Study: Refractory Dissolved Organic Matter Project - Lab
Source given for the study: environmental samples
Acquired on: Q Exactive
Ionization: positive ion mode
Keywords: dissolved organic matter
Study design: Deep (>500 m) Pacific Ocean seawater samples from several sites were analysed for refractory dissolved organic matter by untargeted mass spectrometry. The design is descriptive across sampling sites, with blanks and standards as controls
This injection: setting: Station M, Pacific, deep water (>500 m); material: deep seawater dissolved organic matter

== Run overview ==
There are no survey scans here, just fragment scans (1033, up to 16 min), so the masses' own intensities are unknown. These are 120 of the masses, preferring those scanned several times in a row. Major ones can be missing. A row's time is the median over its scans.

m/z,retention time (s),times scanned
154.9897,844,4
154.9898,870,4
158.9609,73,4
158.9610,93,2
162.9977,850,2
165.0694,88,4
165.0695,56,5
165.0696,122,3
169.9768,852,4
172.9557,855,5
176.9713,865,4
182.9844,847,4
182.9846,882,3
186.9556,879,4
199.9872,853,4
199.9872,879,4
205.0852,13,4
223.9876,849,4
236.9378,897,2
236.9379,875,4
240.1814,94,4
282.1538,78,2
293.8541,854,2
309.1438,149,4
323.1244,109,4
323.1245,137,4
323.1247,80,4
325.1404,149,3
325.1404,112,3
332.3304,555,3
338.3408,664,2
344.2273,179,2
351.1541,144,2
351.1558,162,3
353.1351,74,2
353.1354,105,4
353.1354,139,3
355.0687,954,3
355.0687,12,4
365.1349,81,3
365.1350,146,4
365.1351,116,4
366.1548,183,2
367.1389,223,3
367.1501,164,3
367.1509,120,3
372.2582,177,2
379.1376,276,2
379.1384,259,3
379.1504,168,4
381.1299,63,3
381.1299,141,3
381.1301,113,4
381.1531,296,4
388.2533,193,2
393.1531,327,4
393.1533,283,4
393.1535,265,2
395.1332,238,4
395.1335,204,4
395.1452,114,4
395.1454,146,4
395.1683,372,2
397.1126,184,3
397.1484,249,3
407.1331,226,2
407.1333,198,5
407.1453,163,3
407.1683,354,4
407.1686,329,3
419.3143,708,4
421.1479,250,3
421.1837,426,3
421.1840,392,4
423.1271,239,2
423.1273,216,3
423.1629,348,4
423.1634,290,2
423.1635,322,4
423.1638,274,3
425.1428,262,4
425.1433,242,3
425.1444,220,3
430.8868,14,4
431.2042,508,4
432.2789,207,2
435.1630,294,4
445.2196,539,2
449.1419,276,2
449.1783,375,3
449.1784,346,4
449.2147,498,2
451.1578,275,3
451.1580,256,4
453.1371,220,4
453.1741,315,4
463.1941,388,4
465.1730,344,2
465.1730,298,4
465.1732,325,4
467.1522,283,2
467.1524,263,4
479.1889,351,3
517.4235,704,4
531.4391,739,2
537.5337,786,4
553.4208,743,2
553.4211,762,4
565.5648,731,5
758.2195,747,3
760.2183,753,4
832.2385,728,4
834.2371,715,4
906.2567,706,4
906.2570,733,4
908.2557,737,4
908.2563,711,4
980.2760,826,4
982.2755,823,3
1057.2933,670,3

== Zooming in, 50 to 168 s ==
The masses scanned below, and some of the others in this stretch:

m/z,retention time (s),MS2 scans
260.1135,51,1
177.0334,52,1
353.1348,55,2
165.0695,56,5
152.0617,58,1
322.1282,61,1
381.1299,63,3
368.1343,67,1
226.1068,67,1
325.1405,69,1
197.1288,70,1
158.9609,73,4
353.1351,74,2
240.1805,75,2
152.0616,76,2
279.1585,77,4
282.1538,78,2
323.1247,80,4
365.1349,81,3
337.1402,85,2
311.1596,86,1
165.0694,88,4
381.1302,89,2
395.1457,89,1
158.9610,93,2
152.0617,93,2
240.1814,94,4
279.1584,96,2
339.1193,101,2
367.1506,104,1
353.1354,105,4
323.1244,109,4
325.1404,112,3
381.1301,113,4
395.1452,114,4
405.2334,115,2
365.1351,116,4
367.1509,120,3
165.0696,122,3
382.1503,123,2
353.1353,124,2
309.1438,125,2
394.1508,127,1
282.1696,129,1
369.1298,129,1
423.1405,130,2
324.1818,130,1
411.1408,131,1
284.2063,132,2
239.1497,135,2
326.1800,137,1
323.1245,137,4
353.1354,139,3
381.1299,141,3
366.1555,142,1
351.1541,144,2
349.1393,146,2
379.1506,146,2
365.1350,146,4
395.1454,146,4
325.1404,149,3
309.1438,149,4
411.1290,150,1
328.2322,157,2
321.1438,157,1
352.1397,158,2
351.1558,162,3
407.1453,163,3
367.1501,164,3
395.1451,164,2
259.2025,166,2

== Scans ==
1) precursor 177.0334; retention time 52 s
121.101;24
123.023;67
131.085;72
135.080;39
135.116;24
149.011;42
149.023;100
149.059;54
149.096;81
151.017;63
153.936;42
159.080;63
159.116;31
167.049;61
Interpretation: No annotation.

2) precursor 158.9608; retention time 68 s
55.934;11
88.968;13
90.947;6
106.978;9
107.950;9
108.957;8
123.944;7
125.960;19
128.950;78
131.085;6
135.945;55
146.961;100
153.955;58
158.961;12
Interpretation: Likely inorganic or metal-containing ion. (p = 0.80)

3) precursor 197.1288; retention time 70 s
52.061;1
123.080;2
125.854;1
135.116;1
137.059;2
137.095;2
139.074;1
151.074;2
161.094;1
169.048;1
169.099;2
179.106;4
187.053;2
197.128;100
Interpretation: Fragments with one fitting formula: 135.116 C10H15+, 123.080 C8H11O+.

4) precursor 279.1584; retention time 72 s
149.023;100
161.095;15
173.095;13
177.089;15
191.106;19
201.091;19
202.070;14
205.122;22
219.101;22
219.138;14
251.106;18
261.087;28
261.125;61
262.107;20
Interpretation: C16H23O4+; most likely C16H22O4 as [M+H]+. No structure assigned. (p = 0.84). Class: Benzene and substituted derivatives.
Peaks:
- 149.023 C8H5O3+ loss of C8H18O
- 161.095 C11H13O+ loss of C5H10O3
- 173.095 C12H13O+ loss of C4H10O3
- 177.089 C11H13O2+ loss of C5H10O2
- 191.106 C12H15O2+ loss of C4H8O2
- 201.091 C13H13O2+
- 205.122 C13H17O2+ loss of C3H6O2
- 219.101 C13H15O3+ loss of C3H8O
Ranked candidates for C16H22O4 [M+H]+:
- Octyl hydrogen phthalate, CCCCCCCCOC(=O)c1ccccc1C(=O)O 0.09
- Diisobutyl phthalate, CC(C)COC(=O)c1ccccc1C(=O)OCC(C)C 0.05
- Dibutyl phthalate, CCCCOC(=O)c1ccccc1C(=O)OCCCC 0.04
- other 0.82

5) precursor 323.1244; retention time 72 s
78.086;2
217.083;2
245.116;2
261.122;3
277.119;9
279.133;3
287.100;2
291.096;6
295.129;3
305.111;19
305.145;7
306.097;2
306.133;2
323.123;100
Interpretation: The ion is C15H19N2O6+.

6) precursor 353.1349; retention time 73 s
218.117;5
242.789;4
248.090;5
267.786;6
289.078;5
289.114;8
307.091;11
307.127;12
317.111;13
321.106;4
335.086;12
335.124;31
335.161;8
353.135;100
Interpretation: Losses from the precursor: H2O to 335.124.

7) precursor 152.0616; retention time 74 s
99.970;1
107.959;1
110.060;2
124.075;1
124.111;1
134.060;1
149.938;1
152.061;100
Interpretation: No confident match or formula.

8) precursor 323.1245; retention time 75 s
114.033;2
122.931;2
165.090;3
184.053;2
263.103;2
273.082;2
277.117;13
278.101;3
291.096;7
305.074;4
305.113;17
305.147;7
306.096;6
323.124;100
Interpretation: Losses from the precursor: NH3 to 306.096, H2O to 305.113, CH3NO to 278.101, C2H4O2 to 263.103.

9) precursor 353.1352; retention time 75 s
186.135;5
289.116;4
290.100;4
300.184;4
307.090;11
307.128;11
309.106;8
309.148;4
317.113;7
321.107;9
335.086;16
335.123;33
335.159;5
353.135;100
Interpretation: Losses from the precursor: H2O to 335.123, 2 H2O to 317.113.

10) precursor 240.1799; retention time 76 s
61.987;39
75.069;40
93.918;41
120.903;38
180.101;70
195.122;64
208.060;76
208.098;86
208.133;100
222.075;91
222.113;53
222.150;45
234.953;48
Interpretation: Best ion formula, uncertain: C10H26NO5+. A better scan would help confirm this.

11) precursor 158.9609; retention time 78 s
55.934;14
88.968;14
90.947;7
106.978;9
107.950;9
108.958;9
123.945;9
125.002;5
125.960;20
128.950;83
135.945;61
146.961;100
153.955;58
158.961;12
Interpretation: Likely inorganic or metal-containing ion. (p = 0.80)

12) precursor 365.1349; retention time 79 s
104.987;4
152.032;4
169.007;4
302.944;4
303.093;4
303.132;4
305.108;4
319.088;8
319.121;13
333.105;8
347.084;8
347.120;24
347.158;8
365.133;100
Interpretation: Best ion formula, uncertain: C20H22NaO5+. Another ion of the same compound would help confirm this.

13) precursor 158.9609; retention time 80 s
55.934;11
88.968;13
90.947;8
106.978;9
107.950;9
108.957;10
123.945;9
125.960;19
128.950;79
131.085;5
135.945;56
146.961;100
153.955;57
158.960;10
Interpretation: Likely inorganic or metal-containing ion. (p = 0.80)

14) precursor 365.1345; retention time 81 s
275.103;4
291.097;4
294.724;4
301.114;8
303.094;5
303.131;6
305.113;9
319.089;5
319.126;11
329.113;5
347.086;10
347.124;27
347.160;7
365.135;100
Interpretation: Likely metal adduct ion. (p = 0.54)

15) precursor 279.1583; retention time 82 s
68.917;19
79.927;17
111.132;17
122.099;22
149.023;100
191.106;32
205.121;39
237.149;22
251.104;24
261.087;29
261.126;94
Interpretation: C16H23O4+; most likely C16H22O4 as [M+H]+. No structure assigned.

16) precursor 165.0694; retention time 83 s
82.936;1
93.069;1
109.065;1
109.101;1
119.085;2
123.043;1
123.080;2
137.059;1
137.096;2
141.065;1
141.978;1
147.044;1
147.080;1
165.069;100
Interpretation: No annotation.

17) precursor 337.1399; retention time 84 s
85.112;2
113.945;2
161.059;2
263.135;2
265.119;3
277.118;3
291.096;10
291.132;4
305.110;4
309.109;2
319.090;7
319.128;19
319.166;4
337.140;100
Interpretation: Losses from the precursor: H2O to 319.128, C2H4 to 309.109, C2H4O2 to 277.118.

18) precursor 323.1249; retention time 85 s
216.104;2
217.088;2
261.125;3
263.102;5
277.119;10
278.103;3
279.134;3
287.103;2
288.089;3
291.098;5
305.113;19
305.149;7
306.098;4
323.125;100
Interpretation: Losses from the precursor: NH3 to 306.098, H2O to 305.113, CH4O to 291.098, CH2O2 to 277.119.

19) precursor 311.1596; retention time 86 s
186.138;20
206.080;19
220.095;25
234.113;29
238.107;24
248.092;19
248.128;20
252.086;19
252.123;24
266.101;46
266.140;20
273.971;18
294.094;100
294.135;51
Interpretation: Losses from the precursor: C2H7N to 266.101, C3H9N to 252.086, C3H9NO2 to 220.095.

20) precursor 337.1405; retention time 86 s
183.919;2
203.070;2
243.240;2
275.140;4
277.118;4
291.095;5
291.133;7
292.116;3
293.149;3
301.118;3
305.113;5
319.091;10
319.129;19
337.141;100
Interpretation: Losses from the precursor: H2O to 319.129, CH4O to 305.113, 2 H2O to 301.118, C2H4O2 to 277.118.

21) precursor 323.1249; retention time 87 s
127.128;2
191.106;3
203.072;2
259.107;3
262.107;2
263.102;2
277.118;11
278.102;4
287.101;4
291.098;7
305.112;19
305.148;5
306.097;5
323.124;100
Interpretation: Losses from the precursor: NH3 to 306.097, CH4O to 291.098, C2H4O2 to 263.102.

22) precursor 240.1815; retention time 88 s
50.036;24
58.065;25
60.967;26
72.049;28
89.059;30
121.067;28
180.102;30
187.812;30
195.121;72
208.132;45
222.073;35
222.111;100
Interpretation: No confident match or formula.

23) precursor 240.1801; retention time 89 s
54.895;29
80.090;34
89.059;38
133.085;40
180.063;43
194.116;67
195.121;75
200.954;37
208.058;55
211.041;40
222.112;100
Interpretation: The ion is C10H26NO5+. A better scan would help confirm this.

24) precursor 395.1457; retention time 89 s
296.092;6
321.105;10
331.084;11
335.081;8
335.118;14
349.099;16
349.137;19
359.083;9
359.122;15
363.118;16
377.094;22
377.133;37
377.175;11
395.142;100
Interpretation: Likely metal adduct ion. (p = 0.67)

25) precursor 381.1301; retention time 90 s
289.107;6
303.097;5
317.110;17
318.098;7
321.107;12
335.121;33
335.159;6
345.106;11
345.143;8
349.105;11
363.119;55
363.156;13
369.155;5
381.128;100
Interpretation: Best ion formula, uncertain: C20H22NaO6+.

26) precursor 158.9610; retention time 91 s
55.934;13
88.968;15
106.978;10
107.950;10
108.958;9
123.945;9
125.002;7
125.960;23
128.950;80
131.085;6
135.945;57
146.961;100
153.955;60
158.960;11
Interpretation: Likely inorganic or metal-containing ion. (p = 0.80)

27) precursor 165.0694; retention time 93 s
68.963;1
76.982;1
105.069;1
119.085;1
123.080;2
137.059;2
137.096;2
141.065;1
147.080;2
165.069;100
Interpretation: Not annotated.

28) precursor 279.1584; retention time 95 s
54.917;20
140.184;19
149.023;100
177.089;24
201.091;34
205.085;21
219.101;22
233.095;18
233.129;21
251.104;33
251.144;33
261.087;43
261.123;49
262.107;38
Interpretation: [M+H]+ of C16H22O4; a weak lead is Dibutyl phthalate, CCCCOC(=O)c1ccccc1C(=O)OCCCC or something close to it.

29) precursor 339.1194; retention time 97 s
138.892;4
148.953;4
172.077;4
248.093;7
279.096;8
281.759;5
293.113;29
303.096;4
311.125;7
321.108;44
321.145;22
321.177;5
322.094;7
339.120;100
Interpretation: Losses from the precursor: H2O to 321.108, CH2O2 to 293.113.

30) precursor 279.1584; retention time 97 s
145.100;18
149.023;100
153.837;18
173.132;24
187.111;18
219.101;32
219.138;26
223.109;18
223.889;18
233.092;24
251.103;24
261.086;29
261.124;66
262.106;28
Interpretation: C16H23O4+; most likely C16H22O4 as [M+H]+. No structure assigned.

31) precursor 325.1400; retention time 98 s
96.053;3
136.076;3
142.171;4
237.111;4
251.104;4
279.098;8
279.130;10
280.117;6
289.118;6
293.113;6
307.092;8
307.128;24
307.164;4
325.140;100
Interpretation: Losses from the precursor: H2O to 307.128, 2 H2O to 289.118, CH3NO to 280.117, C2H6O to 279.098. Fragments with one fitting formula: 136.076 C8H10NO+.

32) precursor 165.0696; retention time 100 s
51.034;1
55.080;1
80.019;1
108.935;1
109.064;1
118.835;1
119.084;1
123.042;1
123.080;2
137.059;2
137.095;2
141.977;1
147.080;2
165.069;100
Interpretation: Not annotated.

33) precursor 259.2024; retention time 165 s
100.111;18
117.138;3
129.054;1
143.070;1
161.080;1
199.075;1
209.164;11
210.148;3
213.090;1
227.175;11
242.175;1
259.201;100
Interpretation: Losses from the precursor: CH4O to 227.175. Fragments with one fitting formula: 117.138 C6H17N2+, 100.111 C6H14N+.

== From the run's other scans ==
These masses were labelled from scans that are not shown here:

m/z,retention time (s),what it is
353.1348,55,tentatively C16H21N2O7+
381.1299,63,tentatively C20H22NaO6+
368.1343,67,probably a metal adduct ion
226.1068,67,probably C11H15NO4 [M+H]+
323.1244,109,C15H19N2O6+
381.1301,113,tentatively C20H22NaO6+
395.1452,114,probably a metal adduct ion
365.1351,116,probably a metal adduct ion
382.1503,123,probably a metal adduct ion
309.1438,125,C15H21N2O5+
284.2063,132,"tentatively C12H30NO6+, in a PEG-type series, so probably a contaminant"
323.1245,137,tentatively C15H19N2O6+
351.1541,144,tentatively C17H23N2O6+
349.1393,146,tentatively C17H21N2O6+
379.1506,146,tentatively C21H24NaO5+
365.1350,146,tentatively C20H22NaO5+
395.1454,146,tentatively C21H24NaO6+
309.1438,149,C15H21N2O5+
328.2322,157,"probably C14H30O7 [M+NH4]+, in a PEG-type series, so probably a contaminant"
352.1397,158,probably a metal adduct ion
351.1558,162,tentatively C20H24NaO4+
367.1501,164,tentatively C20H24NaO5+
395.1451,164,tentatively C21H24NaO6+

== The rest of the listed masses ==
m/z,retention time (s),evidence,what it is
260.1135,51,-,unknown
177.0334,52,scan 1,unknown
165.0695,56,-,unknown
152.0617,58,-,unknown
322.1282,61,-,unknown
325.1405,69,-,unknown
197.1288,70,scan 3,unknown
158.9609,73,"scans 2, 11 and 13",probably an inorganic or metal-containing ion
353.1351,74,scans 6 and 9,unknown
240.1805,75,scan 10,tentatively C10H26NO5+
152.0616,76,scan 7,unknown
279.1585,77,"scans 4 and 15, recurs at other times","probably C16H22O4 [M+H]+ (perhaps background, or a peak's tail)"
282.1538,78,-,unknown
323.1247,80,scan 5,probably C15H19N2O6+
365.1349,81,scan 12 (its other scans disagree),tentatively C20H22NaO5+
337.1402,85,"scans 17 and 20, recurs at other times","unknown (perhaps background, or a peak's tail)"
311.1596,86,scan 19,unknown
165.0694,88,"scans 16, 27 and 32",unknown
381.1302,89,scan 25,tentatively C20H22NaO6+
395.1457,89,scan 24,probably a metal adduct ion
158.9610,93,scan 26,probably an inorganic or metal-containing ion
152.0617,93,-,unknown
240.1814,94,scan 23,probably C10H26NO5+
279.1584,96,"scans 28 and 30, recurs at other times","tentatively Dibutyl phthalate or an isomer, C16H22O4 [M+H]+, usually a lab contaminant (perhaps background, or a peak's tail)"
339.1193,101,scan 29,unknown
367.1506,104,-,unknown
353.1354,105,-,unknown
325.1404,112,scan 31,unknown
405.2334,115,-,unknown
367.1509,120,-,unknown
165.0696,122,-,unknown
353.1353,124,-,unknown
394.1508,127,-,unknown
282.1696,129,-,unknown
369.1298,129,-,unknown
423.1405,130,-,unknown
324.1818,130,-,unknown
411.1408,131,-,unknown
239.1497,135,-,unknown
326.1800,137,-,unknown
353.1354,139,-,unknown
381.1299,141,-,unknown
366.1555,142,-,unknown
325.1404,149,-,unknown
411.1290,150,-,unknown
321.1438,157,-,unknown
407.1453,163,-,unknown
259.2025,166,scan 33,unknown